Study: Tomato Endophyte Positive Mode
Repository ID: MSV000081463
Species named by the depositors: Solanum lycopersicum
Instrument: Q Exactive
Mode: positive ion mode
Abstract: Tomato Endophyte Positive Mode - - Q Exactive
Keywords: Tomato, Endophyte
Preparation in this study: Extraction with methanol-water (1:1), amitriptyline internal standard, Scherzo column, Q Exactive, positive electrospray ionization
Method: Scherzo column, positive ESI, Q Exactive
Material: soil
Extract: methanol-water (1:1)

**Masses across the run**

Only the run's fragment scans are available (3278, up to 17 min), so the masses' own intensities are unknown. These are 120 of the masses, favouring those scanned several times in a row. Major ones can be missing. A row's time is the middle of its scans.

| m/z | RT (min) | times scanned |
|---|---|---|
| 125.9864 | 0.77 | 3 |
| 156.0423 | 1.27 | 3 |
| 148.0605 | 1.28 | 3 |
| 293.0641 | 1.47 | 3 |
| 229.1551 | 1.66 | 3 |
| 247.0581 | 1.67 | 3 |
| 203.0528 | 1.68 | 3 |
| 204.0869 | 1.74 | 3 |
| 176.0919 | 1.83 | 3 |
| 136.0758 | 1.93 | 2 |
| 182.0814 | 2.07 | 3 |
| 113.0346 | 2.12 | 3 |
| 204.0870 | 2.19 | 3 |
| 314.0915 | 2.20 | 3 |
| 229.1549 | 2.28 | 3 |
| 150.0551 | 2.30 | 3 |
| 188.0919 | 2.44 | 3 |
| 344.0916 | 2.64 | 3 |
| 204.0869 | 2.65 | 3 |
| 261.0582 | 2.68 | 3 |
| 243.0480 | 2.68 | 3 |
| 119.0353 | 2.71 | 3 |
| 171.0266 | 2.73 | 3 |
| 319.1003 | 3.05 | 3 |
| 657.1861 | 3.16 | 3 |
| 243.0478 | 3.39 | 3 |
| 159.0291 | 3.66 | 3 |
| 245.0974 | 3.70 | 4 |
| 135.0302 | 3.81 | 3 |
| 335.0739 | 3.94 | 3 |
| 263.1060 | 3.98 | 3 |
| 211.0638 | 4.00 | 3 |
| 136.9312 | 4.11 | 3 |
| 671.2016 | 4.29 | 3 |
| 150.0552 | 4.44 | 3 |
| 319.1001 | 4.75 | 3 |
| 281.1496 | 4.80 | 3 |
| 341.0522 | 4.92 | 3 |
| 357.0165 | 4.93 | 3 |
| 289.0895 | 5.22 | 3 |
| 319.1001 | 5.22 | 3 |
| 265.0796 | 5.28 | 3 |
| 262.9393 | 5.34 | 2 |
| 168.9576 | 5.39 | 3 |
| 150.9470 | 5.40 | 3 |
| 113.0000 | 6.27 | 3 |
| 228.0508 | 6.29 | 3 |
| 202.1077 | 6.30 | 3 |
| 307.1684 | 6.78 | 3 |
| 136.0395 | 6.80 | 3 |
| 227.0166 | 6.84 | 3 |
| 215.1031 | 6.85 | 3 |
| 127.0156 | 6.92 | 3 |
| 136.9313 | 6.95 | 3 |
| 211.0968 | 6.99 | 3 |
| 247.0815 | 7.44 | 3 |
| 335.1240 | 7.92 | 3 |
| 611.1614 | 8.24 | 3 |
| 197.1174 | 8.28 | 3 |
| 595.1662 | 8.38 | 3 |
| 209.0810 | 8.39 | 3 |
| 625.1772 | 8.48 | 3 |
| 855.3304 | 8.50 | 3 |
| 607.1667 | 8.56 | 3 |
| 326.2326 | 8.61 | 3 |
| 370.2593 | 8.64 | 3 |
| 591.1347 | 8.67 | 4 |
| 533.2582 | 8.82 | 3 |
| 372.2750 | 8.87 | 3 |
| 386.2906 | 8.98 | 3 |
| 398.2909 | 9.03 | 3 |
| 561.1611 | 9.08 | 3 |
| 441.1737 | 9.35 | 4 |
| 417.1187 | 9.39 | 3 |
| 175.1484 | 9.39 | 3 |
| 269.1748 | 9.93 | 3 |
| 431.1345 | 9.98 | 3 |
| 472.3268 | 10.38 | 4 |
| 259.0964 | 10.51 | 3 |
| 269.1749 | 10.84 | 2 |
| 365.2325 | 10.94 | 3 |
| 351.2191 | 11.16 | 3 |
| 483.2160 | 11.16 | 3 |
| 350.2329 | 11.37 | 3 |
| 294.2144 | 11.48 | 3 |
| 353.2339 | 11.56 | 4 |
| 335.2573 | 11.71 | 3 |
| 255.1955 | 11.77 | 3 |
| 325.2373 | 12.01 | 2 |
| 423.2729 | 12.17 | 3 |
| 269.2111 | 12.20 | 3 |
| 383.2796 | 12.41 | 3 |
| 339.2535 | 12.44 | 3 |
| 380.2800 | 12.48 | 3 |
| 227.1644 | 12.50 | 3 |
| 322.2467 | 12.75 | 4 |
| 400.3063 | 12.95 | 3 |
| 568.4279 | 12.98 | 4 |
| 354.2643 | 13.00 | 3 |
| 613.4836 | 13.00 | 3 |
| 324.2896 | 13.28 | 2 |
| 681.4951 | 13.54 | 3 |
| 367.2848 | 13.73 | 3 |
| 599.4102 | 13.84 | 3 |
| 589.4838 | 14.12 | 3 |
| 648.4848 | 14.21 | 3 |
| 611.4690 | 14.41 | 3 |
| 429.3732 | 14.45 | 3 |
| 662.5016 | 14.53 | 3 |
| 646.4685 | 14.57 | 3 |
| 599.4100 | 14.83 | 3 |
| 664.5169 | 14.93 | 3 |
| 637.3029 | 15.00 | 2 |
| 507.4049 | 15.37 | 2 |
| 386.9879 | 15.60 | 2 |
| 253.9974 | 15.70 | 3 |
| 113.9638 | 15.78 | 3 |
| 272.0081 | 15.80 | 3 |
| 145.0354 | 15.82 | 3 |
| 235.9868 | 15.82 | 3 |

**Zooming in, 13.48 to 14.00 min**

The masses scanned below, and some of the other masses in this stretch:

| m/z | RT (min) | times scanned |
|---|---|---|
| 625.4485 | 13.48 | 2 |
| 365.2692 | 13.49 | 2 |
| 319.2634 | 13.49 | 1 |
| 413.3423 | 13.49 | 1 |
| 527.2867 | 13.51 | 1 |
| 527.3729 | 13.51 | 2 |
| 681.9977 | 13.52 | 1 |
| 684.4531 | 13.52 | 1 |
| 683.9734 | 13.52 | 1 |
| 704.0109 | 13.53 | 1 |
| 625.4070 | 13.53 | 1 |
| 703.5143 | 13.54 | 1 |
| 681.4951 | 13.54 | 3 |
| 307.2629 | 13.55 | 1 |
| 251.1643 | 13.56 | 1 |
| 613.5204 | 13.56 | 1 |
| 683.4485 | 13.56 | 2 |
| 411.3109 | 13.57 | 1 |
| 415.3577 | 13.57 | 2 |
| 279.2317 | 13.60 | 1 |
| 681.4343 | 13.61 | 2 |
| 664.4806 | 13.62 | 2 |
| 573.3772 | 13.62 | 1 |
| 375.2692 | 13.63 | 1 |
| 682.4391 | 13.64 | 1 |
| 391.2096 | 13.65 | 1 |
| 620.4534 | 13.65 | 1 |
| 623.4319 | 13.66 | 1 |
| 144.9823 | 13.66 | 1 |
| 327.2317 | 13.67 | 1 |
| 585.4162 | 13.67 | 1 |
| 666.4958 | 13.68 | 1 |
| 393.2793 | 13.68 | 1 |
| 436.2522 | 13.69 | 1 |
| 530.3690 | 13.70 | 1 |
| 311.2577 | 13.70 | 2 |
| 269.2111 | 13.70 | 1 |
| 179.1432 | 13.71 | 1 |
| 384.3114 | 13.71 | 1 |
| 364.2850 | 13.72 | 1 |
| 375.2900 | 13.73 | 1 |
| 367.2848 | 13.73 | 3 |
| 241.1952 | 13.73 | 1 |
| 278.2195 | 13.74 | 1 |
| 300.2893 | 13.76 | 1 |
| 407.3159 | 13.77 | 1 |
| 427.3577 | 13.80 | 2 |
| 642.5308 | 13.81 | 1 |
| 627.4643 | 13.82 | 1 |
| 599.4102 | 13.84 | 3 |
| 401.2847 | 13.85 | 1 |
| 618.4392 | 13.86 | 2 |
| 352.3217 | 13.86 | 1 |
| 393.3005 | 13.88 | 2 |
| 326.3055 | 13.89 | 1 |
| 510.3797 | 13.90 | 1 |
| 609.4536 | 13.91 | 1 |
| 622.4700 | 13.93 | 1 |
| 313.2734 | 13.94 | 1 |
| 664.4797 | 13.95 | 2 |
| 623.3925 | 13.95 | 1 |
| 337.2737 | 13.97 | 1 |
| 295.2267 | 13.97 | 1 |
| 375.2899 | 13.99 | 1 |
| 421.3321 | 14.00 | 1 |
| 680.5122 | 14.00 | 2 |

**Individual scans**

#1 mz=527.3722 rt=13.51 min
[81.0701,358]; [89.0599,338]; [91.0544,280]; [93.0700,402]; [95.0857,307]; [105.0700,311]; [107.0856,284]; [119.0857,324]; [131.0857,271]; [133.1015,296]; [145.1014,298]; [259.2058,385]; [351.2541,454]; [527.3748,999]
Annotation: Composition C33H51O5+; not identified further. Confidence 0.99.
Fragment ions: 81.0701 C6H9+ | 91.0544 C7H7+ | 93.0700 C7H9+ | 95.0857 C7H11+ | 105.0700 C8H9+ | 107.0856 C8H11+ | 119.0857 C9H11+ | 131.0857 C10H11+ | 133.1015 C10H13+ | 145.1014 C11H13+ | 259.2058 C18H27O+ | 351.2541 C21H35O4+ | 527.3748 precursor

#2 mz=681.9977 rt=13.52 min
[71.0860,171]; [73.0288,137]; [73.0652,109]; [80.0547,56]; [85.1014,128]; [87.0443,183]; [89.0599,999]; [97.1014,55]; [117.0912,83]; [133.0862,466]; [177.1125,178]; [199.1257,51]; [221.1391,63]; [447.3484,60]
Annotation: Low-mass fragments fit 133.0862 C6H13O3+, 117.0912 C6H13O2+, 97.1014 C7H13+, 89.0599 C4H9O2+, 87.0443 C4H7O2+, 85.1014 C6H13+, 73.0652 C4H9O+, 73.0288 C3H5O2+, 71.0860 C5H11+.

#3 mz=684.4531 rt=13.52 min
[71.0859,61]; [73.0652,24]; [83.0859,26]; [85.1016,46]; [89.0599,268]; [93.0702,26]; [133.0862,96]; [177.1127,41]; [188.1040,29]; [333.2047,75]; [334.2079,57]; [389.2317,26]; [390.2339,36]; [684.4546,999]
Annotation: Low-mass fragments fit 133.0862 C6H13O3+, 93.0702 C7H9+, 89.0599 C4H9O2+, 85.1016 C6H13+, 83.0859 C6H11+, 73.0652 C4H9O+, 71.0859 C5H11+.

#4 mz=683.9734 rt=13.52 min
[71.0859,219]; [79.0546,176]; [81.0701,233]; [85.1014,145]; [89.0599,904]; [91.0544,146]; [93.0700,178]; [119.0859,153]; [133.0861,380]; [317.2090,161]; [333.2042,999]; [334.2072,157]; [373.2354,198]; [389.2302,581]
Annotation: Low-mass fragments fit 133.0861 C6H13O3+, 119.0859 C9H11+, 93.0700 C7H9+, 91.0544 C7H7+, 89.0599 C4H9O2+, 85.1014 C6H13+, 81.0701 C6H9+, 79.0546 C6H7+, 71.0859 C5H11+.

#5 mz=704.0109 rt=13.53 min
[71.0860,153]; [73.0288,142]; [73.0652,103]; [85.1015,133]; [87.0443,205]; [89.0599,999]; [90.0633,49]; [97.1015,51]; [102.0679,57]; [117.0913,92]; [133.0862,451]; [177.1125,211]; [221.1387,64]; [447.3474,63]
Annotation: Low-mass fragments fit 133.0862 C6H13O3+, 117.0913 C6H13O2+, 97.1015 C7H13+, 89.0599 C4H9O2+, 87.0443 C4H7O2+, 85.1015 C6H13+, 73.0652 C4H9O+, 73.0288 C3H5O2+, 71.0860 C5H11+. Ranked ion formulas (unconfirmed): C17H24NO25P2+ 0.10.

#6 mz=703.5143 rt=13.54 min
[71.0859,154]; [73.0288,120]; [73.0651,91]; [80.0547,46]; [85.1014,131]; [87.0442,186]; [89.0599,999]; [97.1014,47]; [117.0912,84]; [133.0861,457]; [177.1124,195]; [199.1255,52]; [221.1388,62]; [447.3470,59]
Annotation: Low-mass fragments fit 133.0861 C6H13O3+, 117.0912 C6H13O2+, 89.0599 C4H9O2+, 87.0442 C4H7O2+, 85.1014 C6H13+, 73.0651 C4H9O+, 73.0288 C3H5O2+, 71.0859 C5H11+.

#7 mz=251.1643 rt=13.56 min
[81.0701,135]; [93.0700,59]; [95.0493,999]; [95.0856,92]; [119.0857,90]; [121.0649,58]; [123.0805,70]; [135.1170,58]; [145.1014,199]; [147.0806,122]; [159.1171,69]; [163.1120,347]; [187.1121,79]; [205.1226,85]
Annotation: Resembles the [M+H-H2O]+ spectrum of FA 18:3;O2 (m/z 293.2111); the precursor differs by -C3H6. Ion formula C15H23O3+. The link is tentative.
Fragment ions: 81.0701 C6H9+ | 93.0700 C7H9+ | 95.0493 C6H7O+ | 95.0856 C7H11+ | 119.0857 C9H11+ | 121.0649 C8H9O+ | 123.0805 C8H11O+ | 135.1170 C10H15+ | 145.1014 C11H13+ | 147.0806 C10H11O+ | 159.1171 C12H15+ | 163.1120 C11H15O+ | 187.1121 C13H15O+ | 205.1226 C13H17O2+

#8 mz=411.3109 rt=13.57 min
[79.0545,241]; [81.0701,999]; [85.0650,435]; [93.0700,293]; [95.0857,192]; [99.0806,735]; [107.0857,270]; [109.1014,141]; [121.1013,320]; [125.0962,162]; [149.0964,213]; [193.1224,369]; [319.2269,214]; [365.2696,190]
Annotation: Best ion formula, uncertain: C24H43O5+. This ion alone may not settle the call. Confidence 0.72.
Fragment ions: 79.0545 C6H7+ | 81.0701 C6H9+ | 85.0650 C5H9O+ | 93.0700 C7H9+ | 95.0857 C7H11+ | 99.0806 C6H11O+ | 107.0857 C8H11+ | 109.1014 C8H13+ | 121.1013 C9H13+ | 125.0962 C8H13O+ | 149.0964 C10H13O+ | 193.1224 C12H17O2+ | 365.2696 C22H37O4+

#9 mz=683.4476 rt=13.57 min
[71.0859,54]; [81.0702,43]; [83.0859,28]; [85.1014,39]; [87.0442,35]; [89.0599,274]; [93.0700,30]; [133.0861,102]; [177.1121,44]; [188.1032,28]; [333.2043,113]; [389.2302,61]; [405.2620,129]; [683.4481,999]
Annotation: Low-mass fragments fit 133.0861 C6H13O3+, 93.0700 C7H9+, 89.0599 C4H9O2+, 87.0442 C4H7O2+, 85.1014 C6H13+, 83.0859 C6H11+, 81.0702 C6H9+, 71.0859 C5H11+.

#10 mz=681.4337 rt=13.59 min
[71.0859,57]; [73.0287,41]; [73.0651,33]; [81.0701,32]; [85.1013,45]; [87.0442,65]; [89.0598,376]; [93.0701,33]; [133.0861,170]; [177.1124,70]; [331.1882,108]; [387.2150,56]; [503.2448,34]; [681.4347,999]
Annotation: Low-mass fragments fit 133.0861 C6H13O3+, 93.0701 C7H9+, 89.0598 C4H9O2+, 87.0442 C4H7O2+, 85.1013 C6H13+, 81.0701 C6H9+, 73.0651 C4H9O+, 73.0287 C3H5O2+, 71.0859 C5H11+. Ranked ion formulas (unconfirmed): C34H66O11P+ 0.33; C39H62NaO8+ 0.12.

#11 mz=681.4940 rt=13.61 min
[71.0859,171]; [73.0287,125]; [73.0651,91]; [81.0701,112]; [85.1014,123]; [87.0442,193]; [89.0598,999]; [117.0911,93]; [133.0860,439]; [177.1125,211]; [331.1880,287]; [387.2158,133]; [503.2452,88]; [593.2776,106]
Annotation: Best ion formula, uncertain: C39H69O9+. This ion alone may not settle the call. Confidence 0.72.
Fragment ions: 71.0859 C5H11+ | 73.0287 C3H5O2+ | 73.0651 C4H9O+ | 81.0701 C6H9+ | 85.1014 C6H13+ | 87.0442 C4H7O2+ | 117.0911 C6H13O2+

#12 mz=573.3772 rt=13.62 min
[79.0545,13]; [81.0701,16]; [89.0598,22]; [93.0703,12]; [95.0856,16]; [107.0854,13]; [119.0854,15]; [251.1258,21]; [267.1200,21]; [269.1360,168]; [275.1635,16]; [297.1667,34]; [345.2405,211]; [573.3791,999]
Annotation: Best ion formula, uncertain: C32H54NaO7+. Confidence 0.51.
Fragment ions: 79.0545 C6H7+ | 81.0701 C6H9+ | 93.0703 C7H9+ | 95.0856 C7H11+ | 107.0854 C8H11+ | 119.0854 C9H11+ | 251.1258 C12H20NaO4+ | 267.1200 C12H20NaO5+ | 269.1360 C12H22NaO5+ | 275.1635 C17H23O3+ | 297.1667 C14H26NaO5+ | 345.2405 C20H34NaO3+ | 573.3791 precursor

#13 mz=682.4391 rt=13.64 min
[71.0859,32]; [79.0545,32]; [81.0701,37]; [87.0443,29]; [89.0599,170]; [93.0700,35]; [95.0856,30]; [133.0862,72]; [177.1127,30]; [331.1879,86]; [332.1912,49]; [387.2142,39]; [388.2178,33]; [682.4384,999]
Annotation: Low-mass fragments fit 133.0862 C6H13O3+, 95.0856 C7H11+, 93.0700 C7H9+, 89.0599 C4H9O2+, 87.0443 C4H7O2+, 81.0701 C6H9+, 79.0545 C6H7+, 71.0859 C5H11+.

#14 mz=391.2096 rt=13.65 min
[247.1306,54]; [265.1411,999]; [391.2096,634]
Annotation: C20H32NaO6+; most likely C20H32O6 as [M+Na]+. No structure assigned. Confidence 0.95.
Fragment ions: 247.1306 C13H20NaO3+ | 265.1411 C13H22NaO4+ | 391.2096 precursor

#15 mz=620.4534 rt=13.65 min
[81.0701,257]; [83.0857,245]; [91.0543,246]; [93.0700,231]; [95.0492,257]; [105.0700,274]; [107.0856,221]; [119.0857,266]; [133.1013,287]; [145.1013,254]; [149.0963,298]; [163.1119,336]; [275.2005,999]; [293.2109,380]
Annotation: Best ion formula, uncertain: C36H62NO7+. Confidence 0.81.
Fragment ions: 81.0701 C6H9+ | 83.0857 C6H11+ | 91.0543 C7H7+ | 93.0700 C7H9+ | 95.0492 C6H7O+ | 105.0700 C8H9+ | 107.0856 C8H11+ | 119.0857 C9H11+ | 133.1013 C10H13+ | 145.1013 C11H13+ | 149.0963 C10H13O+ | 163.1119 C11H15O+ | 275.2005 C18H27O2+ | 293.2109 C18H29O3+

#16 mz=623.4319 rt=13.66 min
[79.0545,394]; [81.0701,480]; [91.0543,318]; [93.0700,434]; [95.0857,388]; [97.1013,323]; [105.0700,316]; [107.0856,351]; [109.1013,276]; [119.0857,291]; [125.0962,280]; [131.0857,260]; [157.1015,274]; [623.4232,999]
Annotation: Ranked ion formulas (unconfirmed): C39H59O6+ 0.61. The first would be C39H58O6 as [M+H]+. Under C39H59O6+: fragments: 157.1015 C12H13+, 131.0857 C10H11+, 125.0962 C8H13O+, 119.0857 C9H11+, 109.1013 C8H13+, 107.0856 C8H11+, 105.0700 C8H9+, 97.1013 C7H13+, 95.0857 C7H11+, 93.0700 C7H9+, 91.0543 C7H7+, 81.0701 C6H9+, 79.0545 C6H7+.

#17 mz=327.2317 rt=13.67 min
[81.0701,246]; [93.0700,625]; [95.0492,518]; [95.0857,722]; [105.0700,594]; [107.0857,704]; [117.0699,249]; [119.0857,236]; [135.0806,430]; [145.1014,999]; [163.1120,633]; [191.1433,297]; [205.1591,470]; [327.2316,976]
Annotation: C22H31O2+; most likely C22H30O2 as [M+H]+. No structure assigned. Confidence 0.76.
Fragment ions: 81.0701 C6H9+ | 93.0700 C7H9+ | 95.0492 C6H7O+ | 95.0857 C7H11+ | 105.0700 C8H9+ | 107.0857 C8H11+ | 117.0699 C9H9+ | 119.0857 C9H11+ | 135.0806 C9H11O+ | 145.1014 C11H13+ | 163.1120 C11H15O+ | 191.1433 C13H19O+ | 205.1591 C14H21O+ | 327.2316 precursor

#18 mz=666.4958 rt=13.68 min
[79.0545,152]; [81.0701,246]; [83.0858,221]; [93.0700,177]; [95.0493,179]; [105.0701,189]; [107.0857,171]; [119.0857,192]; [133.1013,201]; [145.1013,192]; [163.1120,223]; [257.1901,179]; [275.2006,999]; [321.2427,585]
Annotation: Ranked ion formulas (unconfirmed): C38H68NO8+ 0.56. The first would be C38H67NO8 as [M+H]+. Under C38H68NO8+: peaks explained: 321.2427 C20H33O3+, 275.2006 C18H27O2+, 257.1901 C18H25O+, 163.1120 C11H15O+, 145.1013 C11H13+, 133.1013 C10H13+, 119.0857 C9H11+, 107.0857 C8H11+, 105.0701 C8H9+, 95.0493 C6H7O+, 93.0700 C7H9+, 83.0858 C6H11+, 81.0701 C6H9+, 79.0545 C6H7+.

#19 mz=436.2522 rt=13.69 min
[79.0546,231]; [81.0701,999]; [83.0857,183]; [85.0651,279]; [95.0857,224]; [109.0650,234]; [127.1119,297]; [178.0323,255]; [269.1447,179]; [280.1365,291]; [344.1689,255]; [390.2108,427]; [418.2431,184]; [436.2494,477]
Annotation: Composition C24H38NO4S+; not identified further. Confidence 0.94.
Fragment ions: 79.0546 C6H7+ | 81.0701 C6H9+ | 83.0857 C6H11+ | 85.0651 C5H9O+ | 95.0857 C7H11+ | 109.0650 C7H9O+ | 127.1119 C8H15O+ | 178.0323 C9H8NOS+ | 269.1447 C14H23NO2S+• | 280.1365 C15H22NO2S+ | 390.2108 C22H32NO3S+ | 418.2431 C24H36NO3S+ | 436.2494 precursor

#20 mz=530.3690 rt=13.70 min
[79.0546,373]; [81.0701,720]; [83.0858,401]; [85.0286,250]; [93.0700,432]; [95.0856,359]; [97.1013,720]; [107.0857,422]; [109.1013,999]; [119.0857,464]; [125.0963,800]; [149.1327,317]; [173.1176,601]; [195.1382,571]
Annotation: Best ion formula, uncertain: C28H52NO8+. Confidence 0.51.
Fragment ions: 79.0546 C6H7+ | 81.0701 C6H9+ | 83.0858 C6H11+ | 85.0286 C4H5O2+ | 93.0700 C7H9+ | 95.0856 C7H11+ | 97.1013 C7H13+ | 107.0857 C8H11+ | 109.1013 C8H13+ | 119.0857 C9H11+ | 125.0963 C8H13O+ | 149.1327 C11H17+ | 173.1176 C9H17O3+ | 195.1382 C12H19O2+

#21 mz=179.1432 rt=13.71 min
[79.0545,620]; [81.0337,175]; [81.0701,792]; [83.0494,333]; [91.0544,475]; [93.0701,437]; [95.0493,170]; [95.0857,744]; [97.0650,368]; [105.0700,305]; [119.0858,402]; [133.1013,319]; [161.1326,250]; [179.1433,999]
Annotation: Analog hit: Perillaldehyde | C=C(C)C1CC=C(C=O)CC1 | [M+H]+ | delta +28.0313 | +C2H4. So [M+H]+ of C12H18O. The formula is firmer than the structure.
Fragment ions: 79.0545 C6H7+ | 81.0337 C5H5O+ | 81.0701 C6H9+ | 83.0494 C5H7O+ | 91.0544 C7H7+ | 93.0701 C7H9+ | 95.0493 C6H7O+ | 95.0857 C7H11+ | 97.0650 C6H9O+ | 105.0700 C8H9+ | 119.0858 C9H11+ | 133.1013 C10H13+ | 161.1326 C12H17+ | 179.1433 precursor

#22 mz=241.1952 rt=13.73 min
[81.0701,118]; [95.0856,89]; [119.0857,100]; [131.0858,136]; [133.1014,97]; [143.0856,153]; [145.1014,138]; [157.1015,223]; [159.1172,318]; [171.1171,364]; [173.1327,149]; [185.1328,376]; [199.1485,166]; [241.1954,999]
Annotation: Composition C18H25+; not identified further. Confidence 0.99.
Fragment ions: 81.0701 C6H9+ | 95.0856 C7H11+ | 119.0857 C9H11+ | 131.0858 C10H11+ | 133.1014 C10H13+ | 143.0856 C11H11+ | 145.1014 C11H13+ | 157.1015 C12H13+ | 159.1172 C12H15+ | 171.1171 C13H15+ | 173.1327 C13H17+ | 185.1328 C14H17+ | 199.1485 C15H19+ | 241.1954 precursor

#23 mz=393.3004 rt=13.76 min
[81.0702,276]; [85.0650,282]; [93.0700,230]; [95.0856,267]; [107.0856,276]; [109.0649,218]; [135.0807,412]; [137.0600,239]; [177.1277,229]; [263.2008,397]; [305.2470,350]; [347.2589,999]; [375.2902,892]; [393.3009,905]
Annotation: Best ion formula, uncertain: C24H41O4+. Confidence 0.86.
Fragment ions: 81.0702 C6H9+ | 85.0650 C5H9O+ | 93.0700 C7H9+ | 95.0856 C7H11+ | 107.0856 C8H11+ | 109.0649 C7H9O+ | 135.0807 C9H11O+ | 137.0600 C8H9O2+ | 177.1277 C12H17O+ | 263.2008 C17H27O2+ | 305.2470 C20H33O2+ | 347.2589 C22H35O3+ | 375.2902 C24H39O3+ | 393.3009 precursor

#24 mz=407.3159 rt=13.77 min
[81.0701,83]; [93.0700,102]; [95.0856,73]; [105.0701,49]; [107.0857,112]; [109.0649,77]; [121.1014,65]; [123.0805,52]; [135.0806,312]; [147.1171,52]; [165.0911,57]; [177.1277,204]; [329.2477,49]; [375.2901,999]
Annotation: Composition C25H43O4+; not identified further. Confidence 0.97.
Fragment ions: 81.0701 C6H9+ | 93.0700 C7H9+ | 95.0856 C7H11+ | 105.0701 C8H9+ | 107.0857 C8H11+ | 109.0649 C7H9O+ | 121.1014 C9H13+ | 123.0805 C8H11O+ | 135.0806 C9H11O+ | 147.1171 C11H15+ | 165.0911 C10H13O2+ | 177.1277 C12H17O+ | 329.2477 C22H33O2+ | 375.2901 C24H39O3+

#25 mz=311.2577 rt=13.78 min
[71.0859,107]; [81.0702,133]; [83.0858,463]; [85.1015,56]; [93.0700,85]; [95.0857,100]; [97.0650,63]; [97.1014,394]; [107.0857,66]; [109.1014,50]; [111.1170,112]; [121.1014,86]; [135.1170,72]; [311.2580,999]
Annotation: Composition C19H35O3+; not identified further. Confidence 1.00. Likely class: Glycerolipids.
Fragment ions: 71.0859 C5H11+ | 81.0702 C6H9+ | 83.0858 C6H11+ | 85.1015 C6H13+ | 93.0700 C7H9+ | 95.0857 C7H11+ | 97.0650 C6H9O+ | 97.1014 C7H13+ | 107.0857 C8H11+ | 109.1014 C8H13+ | 111.1170 C8H15+ | 121.1014 C9H13+ | 135.1170 C10H15+ | 311.2580 precursor

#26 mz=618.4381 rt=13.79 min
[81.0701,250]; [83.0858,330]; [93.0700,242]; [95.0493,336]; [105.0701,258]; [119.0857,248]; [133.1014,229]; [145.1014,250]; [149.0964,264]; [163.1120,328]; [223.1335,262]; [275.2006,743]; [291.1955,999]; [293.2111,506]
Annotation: C36H60NO7+; most likely C36H56O7 as [M+NH4]+. No structure assigned. Confidence 0.81.
Fragment ions: 81.0701 C6H9+ | 83.0858 C6H11+ | 93.0700 C7H9+ | 95.0493 C6H7O+ | 105.0701 C8H9+ | 119.0857 C9H11+ | 133.1014 C10H13+ | 145.1014 C11H13+ | 149.0964 C10H13O+ | 163.1120 C11H15O+ | 223.1335 C13H19O3+ | 275.2006 C18H27O2+ | 291.1955 C18H27O3+ | 293.2111 C18H29O3+

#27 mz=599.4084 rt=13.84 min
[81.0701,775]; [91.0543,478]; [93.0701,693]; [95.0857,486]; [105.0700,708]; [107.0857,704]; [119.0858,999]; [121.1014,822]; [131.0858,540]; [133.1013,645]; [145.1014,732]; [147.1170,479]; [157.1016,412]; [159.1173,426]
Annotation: Composition C40H55O4+; not identified further. Confidence 0.94. Likely class: Prenol lipids.
Fragment ions: 81.0701 C6H9+ | 91.0543 C7H7+ | 93.0701 C7H9+ | 95.0857 C7H11+ | 105.0700 C8H9+ | 107.0857 C8H11+ | 119.0858 C9H11+ | 121.1014 C9H13+ | 131.0858 C10H11+ | 133.1013 C10H13+ | 145.1014 C11H13+ | 147.1170 C11H15+ | 157.1016 C12H13+ | 159.1173 C12H15+

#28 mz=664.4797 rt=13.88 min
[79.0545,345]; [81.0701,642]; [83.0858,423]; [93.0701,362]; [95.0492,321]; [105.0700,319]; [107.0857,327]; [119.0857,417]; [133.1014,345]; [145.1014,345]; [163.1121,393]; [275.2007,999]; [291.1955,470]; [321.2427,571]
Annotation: Ranked ion formulas (unconfirmed): C38H66NO8+ 0.80. Under C38H66NO8+: assigned ions: 321.2427 C20H33O3+, 291.1955 C18H27O3+, 275.2007 C18H27O2+, 163.1121 C11H15O+, 145.1014 C11H13+, 133.1014 C10H13+, 119.0857 C9H11+, 107.0857 C8H11+, 105.0700 C8H9+, 95.0492 C6H7O+, 93.0701 C7H9+, 83.0858 C6H11+, 81.0701 C6H9+, 79.0545 C6H7+.

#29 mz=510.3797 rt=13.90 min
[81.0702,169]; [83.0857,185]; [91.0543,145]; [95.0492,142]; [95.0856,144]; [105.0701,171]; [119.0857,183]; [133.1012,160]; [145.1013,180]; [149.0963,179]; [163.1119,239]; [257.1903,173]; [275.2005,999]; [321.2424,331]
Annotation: Best ion formula, uncertain: C29H52NO6+. Confidence 0.78.
Fragment ions: 81.0702 C6H9+ | 83.0857 C6H11+ | 91.0543 C7H7+ | 95.0492 C6H7O+ | 95.0856 C7H11+ | 105.0701 C8H9+ | 119.0857 C9H11+ | 133.1012 C10H13+ | 145.1013 C11H13+ | 149.0963 C10H13O+ | 163.1119 C11H15O+ | 257.1903 C18H25O+ | 275.2005 C18H27O2+ | 321.2424 C20H33O3+

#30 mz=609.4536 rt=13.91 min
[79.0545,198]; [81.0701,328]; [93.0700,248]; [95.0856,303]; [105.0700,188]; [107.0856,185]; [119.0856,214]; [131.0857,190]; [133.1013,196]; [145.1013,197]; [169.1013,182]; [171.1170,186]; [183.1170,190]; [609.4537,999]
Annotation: Composition C39H61O5+; not identified further. Confidence 0.95.
Fragment ions: 79.0545 C6H7+ | 81.0701 C6H9+ | 93.0700 C7H9+ | 95.0856 C7H11+ | 105.0700 C8H9+ | 107.0856 C8H11+ | 119.0856 C9H11+ | 131.0857 C10H11+ | 133.1013 C10H13+ | 145.1013 C11H13+ | 169.1013 C13H13+ | 171.1170 C13H15+ | 183.1170 C14H15+ | 609.4537 precursor

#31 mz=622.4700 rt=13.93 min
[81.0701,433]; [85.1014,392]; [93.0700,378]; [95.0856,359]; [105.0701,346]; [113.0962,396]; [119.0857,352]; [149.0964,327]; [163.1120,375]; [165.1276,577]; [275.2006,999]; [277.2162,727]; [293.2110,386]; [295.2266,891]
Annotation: C36H64NO7+; most likely C36H60O7 as [M+NH4]+. No structure assigned. Confidence 0.84.
Fragment ions: 81.0701 C6H9+ | 85.1014 C6H13+ | 93.0700 C7H9+ | 95.0856 C7H11+ | 105.0701 C8H9+ | 113.0962 C7H13O+ | 119.0857 C9H11+ | 149.0964 C10H13O+ | 163.1120 C11H15O+ | 165.1276 C11H17O+ | 275.2006 C18H27O2+ | 277.2162 C18H29O2+ | 293.2110 C18H29O3+ | 295.2266 C18H31O3+

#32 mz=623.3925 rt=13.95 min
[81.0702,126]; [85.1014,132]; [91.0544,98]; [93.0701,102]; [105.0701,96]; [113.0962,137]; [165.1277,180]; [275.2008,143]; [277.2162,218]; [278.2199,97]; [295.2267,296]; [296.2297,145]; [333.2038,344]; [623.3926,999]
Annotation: C36H56NaO7+; most likely C36H56O7 as [M+Na]+. No structure assigned. This ion alone may not settle the call. Confidence 0.75.
Fragment ions: 81.0702 C6H9+ | 85.1014 C6H13+ | 91.0544 C7H7+ | 93.0701 C7H9+ | 105.0701 C8H9+ | 113.0962 C7H13O+ | 165.1277 C11H17O+ | 275.2008 C18H27O2+ | 277.2162 C18H29O2+ | 295.2267 C18H31O3+ | 333.2038 C18H30NaO4+ | 623.3926 precursor

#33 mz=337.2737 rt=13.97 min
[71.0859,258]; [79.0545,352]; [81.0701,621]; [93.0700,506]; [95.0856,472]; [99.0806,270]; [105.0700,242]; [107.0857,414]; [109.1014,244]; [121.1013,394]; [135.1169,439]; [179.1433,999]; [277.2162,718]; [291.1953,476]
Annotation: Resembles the [M+H]+ spectrum of FA 18:3;O (m/z 295.2268); the precursor differs by +C3H6. Ion C21H37O3+, neutral C21H36O3. Probably C3H6 more (longer chain); the site is not known. The formula is firmer than the structure.
Fragment ions: 71.0859 C5H11+ | 79.0545 C6H7+ | 81.0701 C6H9+ | 93.0700 C7H9+ | 95.0856 C7H11+ | 99.0806 C6H11O+ | 105.0700 C8H9+ | 107.0857 C8H11+ | 109.1014 C8H13+ | 121.1013 C9H13+ | 135.1169 C10H15+ | 179.1433 C12H19O+ | 277.2162 C18H29O2+

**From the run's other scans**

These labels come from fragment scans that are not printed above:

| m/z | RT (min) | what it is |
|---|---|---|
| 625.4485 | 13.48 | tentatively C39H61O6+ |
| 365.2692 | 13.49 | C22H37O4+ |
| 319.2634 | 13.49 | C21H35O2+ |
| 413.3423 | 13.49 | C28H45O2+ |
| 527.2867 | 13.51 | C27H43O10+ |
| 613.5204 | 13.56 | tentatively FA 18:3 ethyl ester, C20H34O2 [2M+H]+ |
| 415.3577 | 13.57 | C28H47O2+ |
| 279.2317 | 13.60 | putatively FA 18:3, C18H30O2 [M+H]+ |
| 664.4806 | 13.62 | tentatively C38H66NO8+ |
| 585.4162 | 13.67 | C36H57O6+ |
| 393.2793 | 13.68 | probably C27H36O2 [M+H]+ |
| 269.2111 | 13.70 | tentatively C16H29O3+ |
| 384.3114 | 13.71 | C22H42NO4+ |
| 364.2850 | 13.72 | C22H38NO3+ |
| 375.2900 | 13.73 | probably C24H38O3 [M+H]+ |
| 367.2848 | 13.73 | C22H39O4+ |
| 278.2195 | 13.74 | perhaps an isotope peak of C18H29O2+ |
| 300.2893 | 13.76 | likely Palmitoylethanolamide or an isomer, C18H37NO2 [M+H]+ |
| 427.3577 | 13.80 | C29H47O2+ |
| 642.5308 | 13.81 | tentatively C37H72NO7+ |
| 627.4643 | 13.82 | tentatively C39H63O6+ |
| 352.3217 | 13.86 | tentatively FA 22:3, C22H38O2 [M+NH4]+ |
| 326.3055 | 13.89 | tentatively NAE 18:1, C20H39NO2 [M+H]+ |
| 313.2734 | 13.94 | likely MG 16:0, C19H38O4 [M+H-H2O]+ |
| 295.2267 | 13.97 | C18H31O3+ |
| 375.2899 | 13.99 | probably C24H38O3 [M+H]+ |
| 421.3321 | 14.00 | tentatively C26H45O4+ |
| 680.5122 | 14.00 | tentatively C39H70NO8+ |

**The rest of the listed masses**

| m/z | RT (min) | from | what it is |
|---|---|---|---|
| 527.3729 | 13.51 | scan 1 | C33H51O5+ |
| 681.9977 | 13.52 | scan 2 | unknown |
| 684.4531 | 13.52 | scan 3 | unknown |
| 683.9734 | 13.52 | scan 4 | unknown |
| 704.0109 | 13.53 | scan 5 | unknown |
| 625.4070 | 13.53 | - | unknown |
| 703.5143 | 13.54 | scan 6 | unknown |
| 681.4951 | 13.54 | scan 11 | tentatively C39H69O9+ |
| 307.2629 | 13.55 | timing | probably [M+H]+ of the molecule that gives 613.5204 (tentatively FA 18:3 ethyl ester) |
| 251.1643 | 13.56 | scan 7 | C15H23O3+ |
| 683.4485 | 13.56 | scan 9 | unknown |
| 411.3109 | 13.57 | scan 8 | tentatively C24H43O5+ |
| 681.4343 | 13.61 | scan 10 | unknown |
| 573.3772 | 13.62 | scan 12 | tentatively C32H54NaO7+ |
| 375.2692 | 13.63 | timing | probably [M+H-H2O]+ of the molecule that gives 393.2793 (C27H36O2) |
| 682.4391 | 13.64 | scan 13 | unknown |
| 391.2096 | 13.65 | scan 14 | probably C20H32O6 [M+Na]+ |
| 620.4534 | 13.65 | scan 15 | tentatively C36H62NO7+ |
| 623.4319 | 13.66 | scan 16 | unknown |
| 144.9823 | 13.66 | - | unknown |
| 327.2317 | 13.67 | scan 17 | probably C22H30O2 [M+H]+ |
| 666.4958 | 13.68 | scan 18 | unknown |
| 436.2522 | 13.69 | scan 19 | C24H38NO4S+ |
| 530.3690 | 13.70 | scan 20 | tentatively C28H52NO8+ |
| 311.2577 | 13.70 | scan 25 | C19H35O3+ |
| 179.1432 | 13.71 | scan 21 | probably C12H18O [M+H]+ |
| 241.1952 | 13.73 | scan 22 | C18H25+ |
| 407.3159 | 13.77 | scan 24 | C25H43O4+ |
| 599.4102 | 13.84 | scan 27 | C40H55O4+ |
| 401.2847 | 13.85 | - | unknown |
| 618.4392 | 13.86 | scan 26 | probably C36H56O7 [M+NH4]+ |
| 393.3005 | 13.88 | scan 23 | tentatively C24H41O4+ |
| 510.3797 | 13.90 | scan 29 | tentatively C29H52NO6+ |
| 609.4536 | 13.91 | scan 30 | C39H61O5+ |
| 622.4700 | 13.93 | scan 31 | probably C36H60O7 [M+NH4]+ |
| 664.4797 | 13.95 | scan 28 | unknown |
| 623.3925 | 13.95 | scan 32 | probably C36H56O7 [M+Na]+ |
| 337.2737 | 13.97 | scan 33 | probably C21H36O3 [M+H]+ |

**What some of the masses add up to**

- At 13.56 min, 2 masses probably come from one molecule, tentatively FA 18:3 ethyl ester (C20H34O2): 613.5204 [2M+H]+ and 307.2629 [M+H]+.
- At 13.68 min, 2 masses probably come from one molecule, C27H36O2: 393.2793 [M+H]+ and 375.2692 [M+H-H2O]+.